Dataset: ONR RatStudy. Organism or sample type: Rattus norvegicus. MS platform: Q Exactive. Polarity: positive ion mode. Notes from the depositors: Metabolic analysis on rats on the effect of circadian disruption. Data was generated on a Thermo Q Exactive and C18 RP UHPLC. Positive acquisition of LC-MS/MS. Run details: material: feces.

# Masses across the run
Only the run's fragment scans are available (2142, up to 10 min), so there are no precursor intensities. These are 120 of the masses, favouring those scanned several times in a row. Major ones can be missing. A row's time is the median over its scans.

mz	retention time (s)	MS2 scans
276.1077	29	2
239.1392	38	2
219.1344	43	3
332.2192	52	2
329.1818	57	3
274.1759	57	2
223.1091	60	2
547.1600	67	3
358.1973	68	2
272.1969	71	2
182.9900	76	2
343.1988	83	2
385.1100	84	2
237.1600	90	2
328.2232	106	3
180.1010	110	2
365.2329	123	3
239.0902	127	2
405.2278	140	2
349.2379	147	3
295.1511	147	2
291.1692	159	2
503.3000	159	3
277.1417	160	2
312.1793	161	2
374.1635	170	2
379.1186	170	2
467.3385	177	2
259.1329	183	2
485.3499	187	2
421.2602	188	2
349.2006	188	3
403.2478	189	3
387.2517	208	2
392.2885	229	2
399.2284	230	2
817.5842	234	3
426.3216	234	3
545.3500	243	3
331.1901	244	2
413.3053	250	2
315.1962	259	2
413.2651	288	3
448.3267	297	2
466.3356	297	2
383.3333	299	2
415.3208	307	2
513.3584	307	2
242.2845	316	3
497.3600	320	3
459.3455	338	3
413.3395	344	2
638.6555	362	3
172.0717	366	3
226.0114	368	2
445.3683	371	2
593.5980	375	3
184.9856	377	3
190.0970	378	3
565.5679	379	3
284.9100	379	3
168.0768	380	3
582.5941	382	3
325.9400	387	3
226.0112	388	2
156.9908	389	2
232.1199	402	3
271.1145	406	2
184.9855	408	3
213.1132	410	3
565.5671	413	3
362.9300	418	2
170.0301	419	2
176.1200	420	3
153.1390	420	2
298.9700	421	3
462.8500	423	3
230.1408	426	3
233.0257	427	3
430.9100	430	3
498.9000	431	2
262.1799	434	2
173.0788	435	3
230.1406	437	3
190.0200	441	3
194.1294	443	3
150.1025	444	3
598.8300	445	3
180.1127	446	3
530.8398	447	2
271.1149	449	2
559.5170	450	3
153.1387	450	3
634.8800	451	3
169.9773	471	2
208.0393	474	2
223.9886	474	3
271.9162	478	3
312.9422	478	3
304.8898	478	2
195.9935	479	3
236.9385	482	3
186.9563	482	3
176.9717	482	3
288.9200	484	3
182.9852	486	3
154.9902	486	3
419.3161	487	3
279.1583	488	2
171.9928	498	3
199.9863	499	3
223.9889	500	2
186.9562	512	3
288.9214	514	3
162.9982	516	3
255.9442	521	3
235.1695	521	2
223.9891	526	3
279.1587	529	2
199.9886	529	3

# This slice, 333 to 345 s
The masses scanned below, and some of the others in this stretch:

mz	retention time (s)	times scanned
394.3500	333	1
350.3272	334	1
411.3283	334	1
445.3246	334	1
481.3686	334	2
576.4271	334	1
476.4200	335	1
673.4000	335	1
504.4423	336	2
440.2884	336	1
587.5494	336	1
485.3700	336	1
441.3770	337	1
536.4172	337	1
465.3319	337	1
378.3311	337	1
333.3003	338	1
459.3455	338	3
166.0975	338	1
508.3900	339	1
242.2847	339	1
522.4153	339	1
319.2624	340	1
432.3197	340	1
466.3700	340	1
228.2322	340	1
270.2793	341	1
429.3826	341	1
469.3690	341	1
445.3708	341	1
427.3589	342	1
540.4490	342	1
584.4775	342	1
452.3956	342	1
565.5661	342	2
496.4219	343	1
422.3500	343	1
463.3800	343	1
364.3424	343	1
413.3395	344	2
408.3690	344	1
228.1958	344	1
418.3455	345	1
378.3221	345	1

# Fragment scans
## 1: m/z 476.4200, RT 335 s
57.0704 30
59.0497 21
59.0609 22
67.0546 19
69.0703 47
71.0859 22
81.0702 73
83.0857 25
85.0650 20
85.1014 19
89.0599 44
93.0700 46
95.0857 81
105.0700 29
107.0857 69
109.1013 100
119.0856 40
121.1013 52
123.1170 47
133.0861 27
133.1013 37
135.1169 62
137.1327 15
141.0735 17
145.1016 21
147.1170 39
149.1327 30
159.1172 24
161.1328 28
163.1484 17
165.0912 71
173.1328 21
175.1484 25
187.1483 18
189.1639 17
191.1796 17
Small ions: 173.1328 C13H17+, 163.1484 C12H19+, 161.1328 C12H17+, 159.1172 C12H15+, 149.1327 C11H17+, 147.1170 C11H15+, 145.1016 C11H13+, 137.1327 C10H17+, 135.1169 C10H15+, 133.1013 C10H13+, 123.1170 C9H15+, 121.1013 C9H13+, 119.0856 C9H11+, 109.1013 C8H13+, 107.0857 C8H11+, 105.0700 C8H9+, 95.0857 C7H11+, 93.0700 C7H9+, 89.0599 C4H9O2+, 85.1014 C6H13+, 85.0650 C5H9O+, 83.0857 C6H11+, 81.0702 C6H9+, 71.0859 C5H11+, 69.0703 C5H9+, 67.0546 C5H7+, 59.0609 C2H7N2+, 59.0497 C3H7O+, 57.0704 C4H9+.

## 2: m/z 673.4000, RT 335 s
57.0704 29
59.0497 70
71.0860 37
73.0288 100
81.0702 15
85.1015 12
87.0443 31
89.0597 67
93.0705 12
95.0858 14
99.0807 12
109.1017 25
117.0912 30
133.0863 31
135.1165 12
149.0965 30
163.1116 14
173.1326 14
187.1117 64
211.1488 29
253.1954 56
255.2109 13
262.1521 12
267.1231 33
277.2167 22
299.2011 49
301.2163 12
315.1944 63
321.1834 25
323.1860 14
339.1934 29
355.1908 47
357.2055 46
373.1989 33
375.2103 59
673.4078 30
Small ions: 173.1326 C13H17+, 149.0965 C10H13O+, 135.1165 C10H15+, 133.0863 C6H13O3+, 109.1017 C8H13+, 99.0807 C6H11O+, 95.0858 C7H11+, 93.0705 C7H9+, 89.0597 C4H9O2+, 87.0443 C4H7O2+, 85.1015 C6H13+, 81.0702 C6H9+, 73.0288 C3H5O2+, 71.0860 C5H11+, 59.0497 C3H7O+, 57.0704 C4H9+.

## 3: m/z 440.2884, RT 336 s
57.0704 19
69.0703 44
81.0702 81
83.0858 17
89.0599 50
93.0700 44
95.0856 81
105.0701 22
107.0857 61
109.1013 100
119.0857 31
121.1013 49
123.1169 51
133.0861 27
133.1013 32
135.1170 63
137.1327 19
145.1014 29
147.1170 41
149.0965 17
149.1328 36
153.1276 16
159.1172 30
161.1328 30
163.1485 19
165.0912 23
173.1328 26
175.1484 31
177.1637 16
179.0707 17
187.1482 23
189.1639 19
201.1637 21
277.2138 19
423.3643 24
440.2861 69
Small ions: 173.1328 C13H17+, 163.1485 C12H19+, 161.1328 C12H17+, 159.1172 C12H15+, 149.1328 C11H17+, 149.0965 C10H13O+, 147.1170 C11H15+, 145.1014 C11H13+, 137.1327 C10H17+, 135.1170 C10H15+, 133.1013 C10H13+, 123.1169 C9H15+, 121.1013 C9H13+, 119.0857 C9H11+, 109.1013 C8H13+, 107.0857 C8H11+, 105.0701 C8H9+, 95.0856 C7H11+, 93.0700 C7H9+, 89.0599 C4H9O2+, 83.0858 C6H11+, 81.0702 C6H9+, 69.0703 C5H9+, 57.0704 C4H9+.

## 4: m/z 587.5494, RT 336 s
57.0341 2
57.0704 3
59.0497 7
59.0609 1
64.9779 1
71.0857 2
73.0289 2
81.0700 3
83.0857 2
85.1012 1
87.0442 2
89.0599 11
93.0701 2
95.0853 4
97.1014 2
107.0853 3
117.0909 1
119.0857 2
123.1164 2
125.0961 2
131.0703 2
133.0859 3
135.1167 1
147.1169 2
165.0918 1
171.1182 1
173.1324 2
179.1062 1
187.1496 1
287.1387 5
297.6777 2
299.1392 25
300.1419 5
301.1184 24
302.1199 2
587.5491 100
Ion formula probably C36H72N2NaO2+. This ion alone may not settle the call.

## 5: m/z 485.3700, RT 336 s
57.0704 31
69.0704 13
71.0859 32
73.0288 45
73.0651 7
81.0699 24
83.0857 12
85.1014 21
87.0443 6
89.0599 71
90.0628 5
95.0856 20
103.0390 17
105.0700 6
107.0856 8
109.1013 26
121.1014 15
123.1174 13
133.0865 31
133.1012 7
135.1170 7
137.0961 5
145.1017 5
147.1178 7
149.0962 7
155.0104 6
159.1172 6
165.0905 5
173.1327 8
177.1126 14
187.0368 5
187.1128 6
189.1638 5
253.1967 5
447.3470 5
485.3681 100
Ion formula probably C25H49N4O5+. The call may need more than this one scan. Estimated probability 0.57.
Annotated peaks:
- m/z 57.0704 C4H9+
- m/z 69.0704 C5H9+
- m/z 71.0859 C5H11+
- m/z 73.0288 C3H5O2+
- m/z 73.0651 C4H9O+
- m/z 81.0699 C6H9+
- m/z 83.0857 C6H11+
- m/z 85.1014 C6H13+
- m/z 87.0443 C4H7O2+
- m/z 95.0856 C7H11+
- m/z 103.0390 C4H7O3+
- m/z 105.0700 C8H9+
- m/z 107.0856 C8H11+
- m/z 109.1013 C8H13+
- m/z 121.1014 C9H13+
- m/z 123.1174 C9H15+
- m/z 133.1012 C10H13+
- m/z 135.1170 C10H15+
- m/z 137.0961 C9H13O+
- m/z 145.1017 C11H13+
- m/z 147.1178 C11H15+
- m/z 149.0962 C10H13O+
- m/z 159.1172 C12H15+
- m/z 165.0905 C10H13O2+
- m/z 173.1327 C13H17+
- m/z 187.1128 C13H15O+
- m/z 189.1638 C14H21+
- m/z 253.1967 C19H25+
- m/z 485.3681 C25H49N4O5+ (precursor)
Structure candidates for C25H48N4O5 [M+H]+, most likely first:
- 0.11 COC(=O)CCCCCNC(=O)CCCCCNC(=O)CCCCCNC(=O)CCCCCN (in silico)
- 0.89 other

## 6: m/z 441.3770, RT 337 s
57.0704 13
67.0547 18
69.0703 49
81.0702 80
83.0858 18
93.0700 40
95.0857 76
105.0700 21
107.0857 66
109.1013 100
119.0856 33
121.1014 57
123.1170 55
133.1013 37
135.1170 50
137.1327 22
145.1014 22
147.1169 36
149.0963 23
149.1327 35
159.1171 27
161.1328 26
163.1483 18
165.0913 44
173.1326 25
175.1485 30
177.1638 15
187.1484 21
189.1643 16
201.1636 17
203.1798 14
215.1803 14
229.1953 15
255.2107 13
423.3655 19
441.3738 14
Ranked ion formulas (unconfirmed): C27H53O2S+ 0.45. Precursor loses H2O to 423.3655. Small ions: 173.1326 C13H17+, 163.1483 C12H19+, 161.1328 C12H17+, 159.1171 C12H15+, 149.1327 C11H17+, 147.1169 C11H15+, 145.1014 C11H13+, 137.1327 C10H17+, 135.1170 C10H15+, 133.1013 C10H13+, 123.1170 C9H15+, 121.1014 C9H13+, 119.0856 C9H11+, 109.1013 C8H13+, 107.0857 C8H11+, 105.0700 C8H9+, 95.0857 C7H11+, 93.0700 C7H9+, 83.0858 C6H11+, 81.0702 C6H9+, 69.0703 C5H9+, 67.0547 C5H7+, 57.0704 C4H9+.

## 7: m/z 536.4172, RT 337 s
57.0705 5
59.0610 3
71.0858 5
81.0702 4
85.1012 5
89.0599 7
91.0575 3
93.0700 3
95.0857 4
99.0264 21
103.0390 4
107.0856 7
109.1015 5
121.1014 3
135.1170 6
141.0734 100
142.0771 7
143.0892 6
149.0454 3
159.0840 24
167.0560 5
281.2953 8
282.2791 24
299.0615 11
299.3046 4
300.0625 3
Ranked ion formulas (unconfirmed): C29H62NO3S2+ 0.16. Small ions: 135.1170 C10H15+, 107.0856 C8H11+, 89.0599 C4H9O2+, 71.0858 C5H11+, 57.0705 C4H9+.

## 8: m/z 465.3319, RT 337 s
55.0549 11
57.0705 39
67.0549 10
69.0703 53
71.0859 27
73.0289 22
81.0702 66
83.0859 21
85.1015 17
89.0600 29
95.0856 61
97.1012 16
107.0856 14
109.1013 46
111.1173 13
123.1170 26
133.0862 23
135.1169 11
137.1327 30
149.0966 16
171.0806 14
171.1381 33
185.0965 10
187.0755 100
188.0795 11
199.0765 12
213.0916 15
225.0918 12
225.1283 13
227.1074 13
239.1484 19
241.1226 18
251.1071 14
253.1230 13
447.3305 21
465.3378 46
Ion formula probably C29H46NaO3+. This ion alone may not settle the call. Estimated probability 0.61.
Annotated peaks:
- m/z 55.0549 C4H7+
- m/z 57.0705 C4H9+
- m/z 67.0549 C5H7+
- m/z 69.0703 C5H9+
- m/z 71.0859 C5H11+
- m/z 73.0289 C3H5O2+
- m/z 81.0702 C6H9+
- m/z 83.0859 C6H11+
- m/z 85.1015 C6H13+
- m/z 95.0856 C7H11+
- m/z 97.1012 C7H13+
- m/z 107.0856 C8H11+
- m/z 109.1013 C8H13+
- m/z 111.1173 C8H15+
- m/z 123.1170 C9H15+
- m/z 135.1169 C10H15+
- m/z 137.1327 C10H17+
- m/z 149.0966 C10H13O+
- m/z 171.0806 C12H11O+
- m/z 171.1381 C10H19O2+
- m/z 185.0965 C13H13O+
- m/z 187.0755 C12H11O2+
- m/z 199.0765 C13H11O2+
- m/z 213.0916 C14H13O2+
- m/z 225.1283 C16H17O+
- m/z 227.1074 C15H15O2+
- m/z 241.1226 C16H17O2+
- m/z 465.3378 C29H46NaO3+ (precursor)

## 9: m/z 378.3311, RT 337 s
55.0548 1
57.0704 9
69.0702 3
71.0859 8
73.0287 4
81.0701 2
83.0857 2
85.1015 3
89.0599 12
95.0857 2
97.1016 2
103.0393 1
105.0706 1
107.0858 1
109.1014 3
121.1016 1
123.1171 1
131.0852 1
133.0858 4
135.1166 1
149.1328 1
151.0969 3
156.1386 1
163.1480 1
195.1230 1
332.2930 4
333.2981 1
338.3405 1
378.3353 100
Small ions: 163.1480 C12H19+, 156.1386 C9H18NO+, 149.1328 C11H17+, 135.1166 C10H15+, 131.0852 C10H11+, 123.1171 C9H15+, 121.1016 C9H13+, 109.1014 C8H13+, 107.0858 C8H11+, 105.0706 C8H9+, 103.0393 C4H7O3+, 97.1016 C7H13+, 95.0857 C7H11+, 89.0599 C4H9O2+, 85.1015 C6H13+, 83.0857 C6H11+, 81.0701 C6H9+, 73.0287 C3H5O2+, 71.0859 C5H11+, 69.0702 C5H9+, 57.0704 C4H9+, 55.0548 C4H7+.

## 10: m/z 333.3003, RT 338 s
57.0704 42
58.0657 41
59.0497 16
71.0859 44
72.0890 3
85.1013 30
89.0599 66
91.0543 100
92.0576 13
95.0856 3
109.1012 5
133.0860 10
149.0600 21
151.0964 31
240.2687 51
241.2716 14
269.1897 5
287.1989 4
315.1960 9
[M+H]+ of C19H40O4; a weak lead is 2-[2-(2-tridecoxyethoxy)ethoxy]ethanol, CCCCCCCCCCCCCOCCOCCOCCO or something close to it. Estimated probability 0.54.
Annotated peaks:
- m/z 57.0704 C4H9+
- m/z 59.0497 C3H7O+
- m/z 71.0859 C5H11+
- m/z 85.1013 C6H13+
- m/z 91.0543 C7H7+
- m/z 109.1012 C8H13+
- m/z 151.0964 C6H15O4+

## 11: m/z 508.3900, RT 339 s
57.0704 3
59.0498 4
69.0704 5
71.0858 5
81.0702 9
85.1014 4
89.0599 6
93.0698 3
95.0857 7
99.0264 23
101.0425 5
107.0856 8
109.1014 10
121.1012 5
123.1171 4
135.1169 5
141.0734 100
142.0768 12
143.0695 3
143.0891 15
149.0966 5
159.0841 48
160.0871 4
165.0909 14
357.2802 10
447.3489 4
Small ions: 149.0966 C10H13O+, 121.1012 C9H13+, 109.1014 C8H13+, 107.0856 C8H11+, 95.0857 C7H11+, 89.0599 C4H9O2+, 81.0702 C6H9+.

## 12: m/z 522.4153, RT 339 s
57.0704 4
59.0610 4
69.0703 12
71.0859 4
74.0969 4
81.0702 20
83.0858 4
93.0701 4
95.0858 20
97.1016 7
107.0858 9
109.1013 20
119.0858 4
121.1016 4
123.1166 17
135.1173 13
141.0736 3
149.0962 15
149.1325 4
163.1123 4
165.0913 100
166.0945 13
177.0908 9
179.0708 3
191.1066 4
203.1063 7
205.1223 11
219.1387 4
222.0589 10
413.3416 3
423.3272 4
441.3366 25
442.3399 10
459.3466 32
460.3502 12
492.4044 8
Ion formula probably C31H56NO5+. Estimated probability 0.70.
Annotated peaks:
- m/z 69.0703 C5H9+
- m/z 71.0859 C5H11+
- m/z 81.0702 C6H9+
- m/z 93.0701 C7H9+
- m/z 95.0858 C7H11+
- m/z 97.1016 C7H13+
- m/z 107.0858 C8H11+
- m/z 109.1013 C8H13+
- m/z 119.0858 C9H11+
- m/z 121.1016 C9H13+
- m/z 123.1166 C9H15+
- m/z 135.1173 C10H15+
- m/z 149.0962 C10H13O+
- m/z 149.1325 C11H17+
- m/z 165.0913 C10H13O2+
- m/z 177.0908 C11H13O2+
- m/z 191.1066 C12H15O2+
- m/z 203.1063 C13H15O2+
- m/z 205.1223 C13H17O2+
- m/z 441.3366 C29H45O3+
- m/z 459.3466 C29H47O4+
- m/z 492.4044 C30H54NO4+ (loss of CH2O)

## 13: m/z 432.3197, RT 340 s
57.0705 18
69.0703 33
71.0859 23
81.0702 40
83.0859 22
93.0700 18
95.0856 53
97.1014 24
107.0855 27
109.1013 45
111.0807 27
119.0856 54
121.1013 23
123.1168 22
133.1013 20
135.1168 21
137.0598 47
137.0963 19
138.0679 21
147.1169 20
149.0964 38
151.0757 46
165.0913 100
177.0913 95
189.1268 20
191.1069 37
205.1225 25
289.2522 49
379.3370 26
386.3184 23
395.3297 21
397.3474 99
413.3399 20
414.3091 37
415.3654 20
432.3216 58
Ion formula probably C27H43O4+. The selected precursor is its M+1 isotope peak. Estimated probability 0.74.

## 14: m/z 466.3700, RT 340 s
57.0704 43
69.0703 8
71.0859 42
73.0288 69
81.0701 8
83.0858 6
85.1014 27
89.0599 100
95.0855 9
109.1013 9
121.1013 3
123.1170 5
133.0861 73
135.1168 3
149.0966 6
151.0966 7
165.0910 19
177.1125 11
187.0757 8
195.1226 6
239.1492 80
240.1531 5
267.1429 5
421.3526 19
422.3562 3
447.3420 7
Small ions: 149.0966 C10H13O+, 123.1170 C9H15+, 109.1013 C8H13+, 95.0855 C7H11+, 89.0599 C4H9O2+, 85.1014 C6H13+, 83.0858 C6H11+, 81.0701 C6H9+, 73.0288 C3H5O2+, 71.0859 C5H11+, 69.0703 C5H9+, 57.0704 C4H9+.

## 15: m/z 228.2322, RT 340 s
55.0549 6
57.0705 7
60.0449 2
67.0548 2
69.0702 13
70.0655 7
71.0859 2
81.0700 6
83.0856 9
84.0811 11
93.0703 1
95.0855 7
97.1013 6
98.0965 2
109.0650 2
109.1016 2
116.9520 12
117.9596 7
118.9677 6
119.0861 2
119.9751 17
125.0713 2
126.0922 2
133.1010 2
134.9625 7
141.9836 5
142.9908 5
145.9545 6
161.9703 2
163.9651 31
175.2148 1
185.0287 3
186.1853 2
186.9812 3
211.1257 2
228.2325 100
C14H30NO+; most likely C14H29NO as [M+H]+. No structure assigned.

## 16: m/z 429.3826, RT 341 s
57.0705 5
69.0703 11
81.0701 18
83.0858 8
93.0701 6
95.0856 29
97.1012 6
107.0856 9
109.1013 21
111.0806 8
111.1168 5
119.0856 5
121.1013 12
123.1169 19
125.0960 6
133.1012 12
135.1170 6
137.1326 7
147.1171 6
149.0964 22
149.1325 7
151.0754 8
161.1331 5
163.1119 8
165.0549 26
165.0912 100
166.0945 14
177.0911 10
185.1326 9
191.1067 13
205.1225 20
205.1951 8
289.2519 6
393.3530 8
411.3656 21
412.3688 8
Small ions: 149.1325 C11H17+, 147.1171 C11H15+, 137.1326 C10H17+, 135.1170 C10H15+, 133.1012 C10H13+, 123.1169 C9H15+, 121.1013 C9H13+, 109.1013 C8H13+, 107.0856 C8H11+, 97.1012 C7H13+, 95.0856 C7H11+, 93.0701 C7H9+, 83.0858 C6H11+, 81.0701 C6H9+, 69.0703 C5H9+.

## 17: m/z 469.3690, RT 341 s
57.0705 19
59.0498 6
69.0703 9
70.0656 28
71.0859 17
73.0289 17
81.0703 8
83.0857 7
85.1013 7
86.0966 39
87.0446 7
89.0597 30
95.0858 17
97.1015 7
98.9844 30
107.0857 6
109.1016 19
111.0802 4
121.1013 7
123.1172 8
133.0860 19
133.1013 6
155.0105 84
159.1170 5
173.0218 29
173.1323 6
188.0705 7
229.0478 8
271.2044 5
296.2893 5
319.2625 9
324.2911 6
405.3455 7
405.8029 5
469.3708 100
Small ions: 173.1323 C13H17+, 159.1170 C12H15+, 133.1013 C10H13+, 123.1172 C9H15+, 121.1013 C9H13+, 109.1016 C8H13+, 107.0857 C8H11+, 97.1015 C7H13+, 95.0858 C7H11+, 89.0597 C4H9O2+, 87.0446 C4H7O2+, 86.0966 C5H12N+, 85.1013 C6H13+, 83.0857 C6H11+, 81.0703 C6H9+, 73.0289 C3H5O2+, 71.0859 C5H11+, 70.0656 C4H8N+, 69.0703 C5H9+, 59.0498 C3H7O+, 57.0705 C4H9+.

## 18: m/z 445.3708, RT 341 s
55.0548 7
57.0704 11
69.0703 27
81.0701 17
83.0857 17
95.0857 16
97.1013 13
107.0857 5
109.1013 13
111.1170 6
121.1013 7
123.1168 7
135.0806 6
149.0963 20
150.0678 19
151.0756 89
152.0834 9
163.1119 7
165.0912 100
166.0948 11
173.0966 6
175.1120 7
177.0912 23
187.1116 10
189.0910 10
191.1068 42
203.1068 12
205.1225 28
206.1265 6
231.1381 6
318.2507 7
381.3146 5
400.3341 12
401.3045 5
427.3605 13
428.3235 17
Ion formula probably C29H49O3+. This scan alone may not settle the call. Estimated probability 0.69.
Annotated peaks:
- m/z 55.0548 C4H7+
- m/z 57.0704 C4H9+
- m/z 69.0703 C5H9+
- m/z 81.0701 C6H9+
- m/z 83.0857 C6H11+
- m/z 95.0857 C7H11+
- m/z 97.1013 C7H13+
- m/z 107.0857 C8H11+
- m/z 109.1013 C8H13+
- m/z 111.1170 C8H15+
- m/z 121.1013 C9H13+
- m/z 123.1168 C9H15+
- m/z 135.0806 C9H11O+
- m/z 149.0963 C10H13O+
- m/z 150.0678 C9H10O2+•
- m/z 151.0756 C9H11O2+
- m/z 163.1119 C11H15O+
- m/z 165.0912 C10H13O2+
- m/z 173.0966 C12H13O+
- m/z 175.1120 C12H15O+
- m/z 177.0912 C11H13O2+
- m/z 187.1116 C13H15O+
- m/z 189.0910 C12H13O2+
- m/z 191.1068 C12H15O2+
- m/z 203.1068 C13H15O2+
- m/z 205.1225 C13H17O2+
- m/z 231.1381 C15H19O2+
- m/z 381.3146 C27H41O+
- m/z 400.3341 C27H44O2+•
- m/z 401.3045 C26H41O3+ (loss of C3H8)
Structure candidates for C29H48O3 [M+H]+, most likely first:
- 0.06 Cc1c(C)c2c(c(C)c1O)CC(=O)C(C)(CCCC(C)CCCC(C)CCCC(C)C)O2
- 0.04 Cc1c(C)c2c(c(C)c1O)CCC(C)(CCCC(C)CCCC(C)CCCC1(C)CO1)O2 (in silico)
- 0.90 other

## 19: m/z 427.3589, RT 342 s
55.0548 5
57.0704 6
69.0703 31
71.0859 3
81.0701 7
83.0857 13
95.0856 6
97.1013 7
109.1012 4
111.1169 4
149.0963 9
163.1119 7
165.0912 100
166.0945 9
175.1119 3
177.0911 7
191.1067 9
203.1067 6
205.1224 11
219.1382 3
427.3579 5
C29H47O2+; most likely C29H46O2 as [M+H]+. No structure assigned. Estimated probability 0.84. Likely class: Prenol lipids.
Annotated peaks:
- m/z 55.0548 C4H7+
- m/z 57.0704 C4H9+
- m/z 69.0703 C5H9+
- m/z 81.0701 C6H9+
- m/z 83.0857 C6H11+
- m/z 95.0856 C7H11+
- m/z 97.1013 C7H13+
- m/z 109.1012 C8H13+
- m/z 111.1169 C8H15+
- m/z 149.0963 C10H13O+
- m/z 163.1119 C11H15O+
- m/z 165.0912 C10H13O2+
- m/z 177.0911 C11H13O2+
- m/z 191.1067 C12H15O2+
- m/z 203.1067 C13H15O2+
- m/z 205.1224 C13H17O2+
- m/z 427.3579 C29H47O2+ (precursor)
Structure candidates for C29H46O2 [M+H]+, most likely first:
- 0.49 CC(C)=CCCC(C)=CCCC(C)CCCC1(C)CCc2c(C)c(O)c(C)c(C)c2O1
- 0.51 other

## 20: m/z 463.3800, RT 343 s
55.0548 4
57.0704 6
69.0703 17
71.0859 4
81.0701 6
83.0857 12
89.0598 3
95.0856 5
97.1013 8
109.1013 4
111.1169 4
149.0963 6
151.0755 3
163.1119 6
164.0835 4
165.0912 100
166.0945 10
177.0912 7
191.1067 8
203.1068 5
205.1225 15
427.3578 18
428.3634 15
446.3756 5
[M+H]+ of C29H50O4; a weak lead is Cc1c(C)c2c(c(C)c1O)CCC(C)(CCCC(C)CCCC(C)(O)CCCC(C)(C)O)O2 or something close to it. Estimated probability 0.51.
Annotated peaks:
- m/z 57.0704 C4H9+
- m/z 69.0703 C5H9+
- m/z 71.0859 C5H11+
- m/z 81.0701 C6H9+
- m/z 83.0857 C6H11+
- m/z 95.0856 C7H11+
- m/z 97.1013 C7H13+
- m/z 109.1013 C8H13+
- m/z 111.1169 C8H15+
- m/z 149.0963 C10H13O+
- m/z 163.1119 C11H15O+
- m/z 165.0912 C10H13O2+
- m/z 177.0912 C11H13O2+
- m/z 191.1067 C12H15O2+
- m/z 203.1068 C13H15O2+
- m/z 205.1225 C13H17O2+
- m/z 427.3578 C29H47O2+ (loss of 2 H2O)
- m/z 428.3634 C29H48O2+•
Structure candidates for C29H50O4 [M+H]+, most likely first:
- 0.15 Cc1c(C)c2c(c(C)c1O)CCC(C)(CCCC(C)CCCC(C)(O)CCCC(C)(C)O)O2
- 0.05 Cc1c(C)c2c(c(C)c1O)CCC(C)(CCCC(C)CC(O)CC(C)CCCC(C)(C)O)O2
- 0.80 other

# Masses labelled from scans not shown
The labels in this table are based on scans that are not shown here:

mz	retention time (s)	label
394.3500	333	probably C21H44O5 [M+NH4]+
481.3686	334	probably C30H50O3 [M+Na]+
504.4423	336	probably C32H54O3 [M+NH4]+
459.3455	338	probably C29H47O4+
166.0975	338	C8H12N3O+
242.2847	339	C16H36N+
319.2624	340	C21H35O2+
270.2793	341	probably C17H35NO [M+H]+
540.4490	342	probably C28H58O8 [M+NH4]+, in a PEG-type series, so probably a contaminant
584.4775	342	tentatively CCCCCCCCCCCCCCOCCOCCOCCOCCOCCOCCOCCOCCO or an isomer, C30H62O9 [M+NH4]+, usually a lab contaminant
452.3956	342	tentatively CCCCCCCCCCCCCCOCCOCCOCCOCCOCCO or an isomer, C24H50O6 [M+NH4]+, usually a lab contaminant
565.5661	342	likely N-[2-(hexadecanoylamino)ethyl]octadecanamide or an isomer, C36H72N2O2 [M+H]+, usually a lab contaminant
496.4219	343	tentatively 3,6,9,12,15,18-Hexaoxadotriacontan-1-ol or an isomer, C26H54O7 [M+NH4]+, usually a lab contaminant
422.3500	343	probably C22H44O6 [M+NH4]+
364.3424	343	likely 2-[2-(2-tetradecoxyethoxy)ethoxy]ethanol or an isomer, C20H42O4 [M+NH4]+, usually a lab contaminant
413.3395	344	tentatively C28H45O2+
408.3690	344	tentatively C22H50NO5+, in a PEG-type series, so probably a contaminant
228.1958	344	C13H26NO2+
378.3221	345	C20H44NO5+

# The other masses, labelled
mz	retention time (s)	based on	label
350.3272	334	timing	probably [M+NH4]+ of the molecule that gives 333.3003 (tentatively 2-[2-(2-tridecoxyethoxy)ethoxy]ethanol or an isomer), usually a lab contaminant
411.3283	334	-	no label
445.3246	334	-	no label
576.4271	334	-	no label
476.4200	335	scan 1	no label
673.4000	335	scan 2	no label
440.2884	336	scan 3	no label
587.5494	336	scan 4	tentatively C36H72N2NaO2+
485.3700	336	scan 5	tentatively C25H49N4O5+
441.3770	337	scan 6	no label
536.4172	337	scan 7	no label
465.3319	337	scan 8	tentatively C29H46NaO3+
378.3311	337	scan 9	no label
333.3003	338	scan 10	tentatively 2-[2-(2-tridecoxyethoxy)ethoxy]ethanol or an isomer, C19H40O4 [M+H]+, usually a lab contaminant
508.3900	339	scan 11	no label
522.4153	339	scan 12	tentatively C31H56NO5+
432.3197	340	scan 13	perhaps an isotope peak of C27H43O4+
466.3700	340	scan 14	no label
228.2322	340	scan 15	probably C14H29NO [M+H]+
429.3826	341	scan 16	no label
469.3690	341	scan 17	no label
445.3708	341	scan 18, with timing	probably [M+H-H2O]+ of the molecule that gives 463.3800 (C29H50O4)
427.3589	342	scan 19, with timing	probably [M+H-2H2O]+ of the molecule that gives 463.3800 (C29H50O4)
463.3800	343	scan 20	tentatively Cc1c(C)c2c(c(C)c1O)CCC(C)(CCCC(C)CCCC(C)(O)CCCC(C)(C)O)O2 or an isomer, C29H50O4 [M+H]+
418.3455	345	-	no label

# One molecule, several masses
- At 338 s, 2 masses probably come from one molecule, tentatively 2-[2-(2-tridecoxyethoxy)ethoxy]ethanol or an isomer (C19H40O4), usually a lab contaminant: 333.3003 [M+H]+ and 350.3272 [M+NH4]+.
- At 343 s, 3 masses probably come from one molecule, tentatively Cc1c(C)c2c(c(C)c1O)CCC(C)(CCCC(C)CCCC(C)(O)CCCC(C)(C)O)O2 or an isomer (C29H50O4): 463.3800 [M+H]+, 445.3708 [M+H-H2O]+ and 427.3589 [M+H-2H2O]+.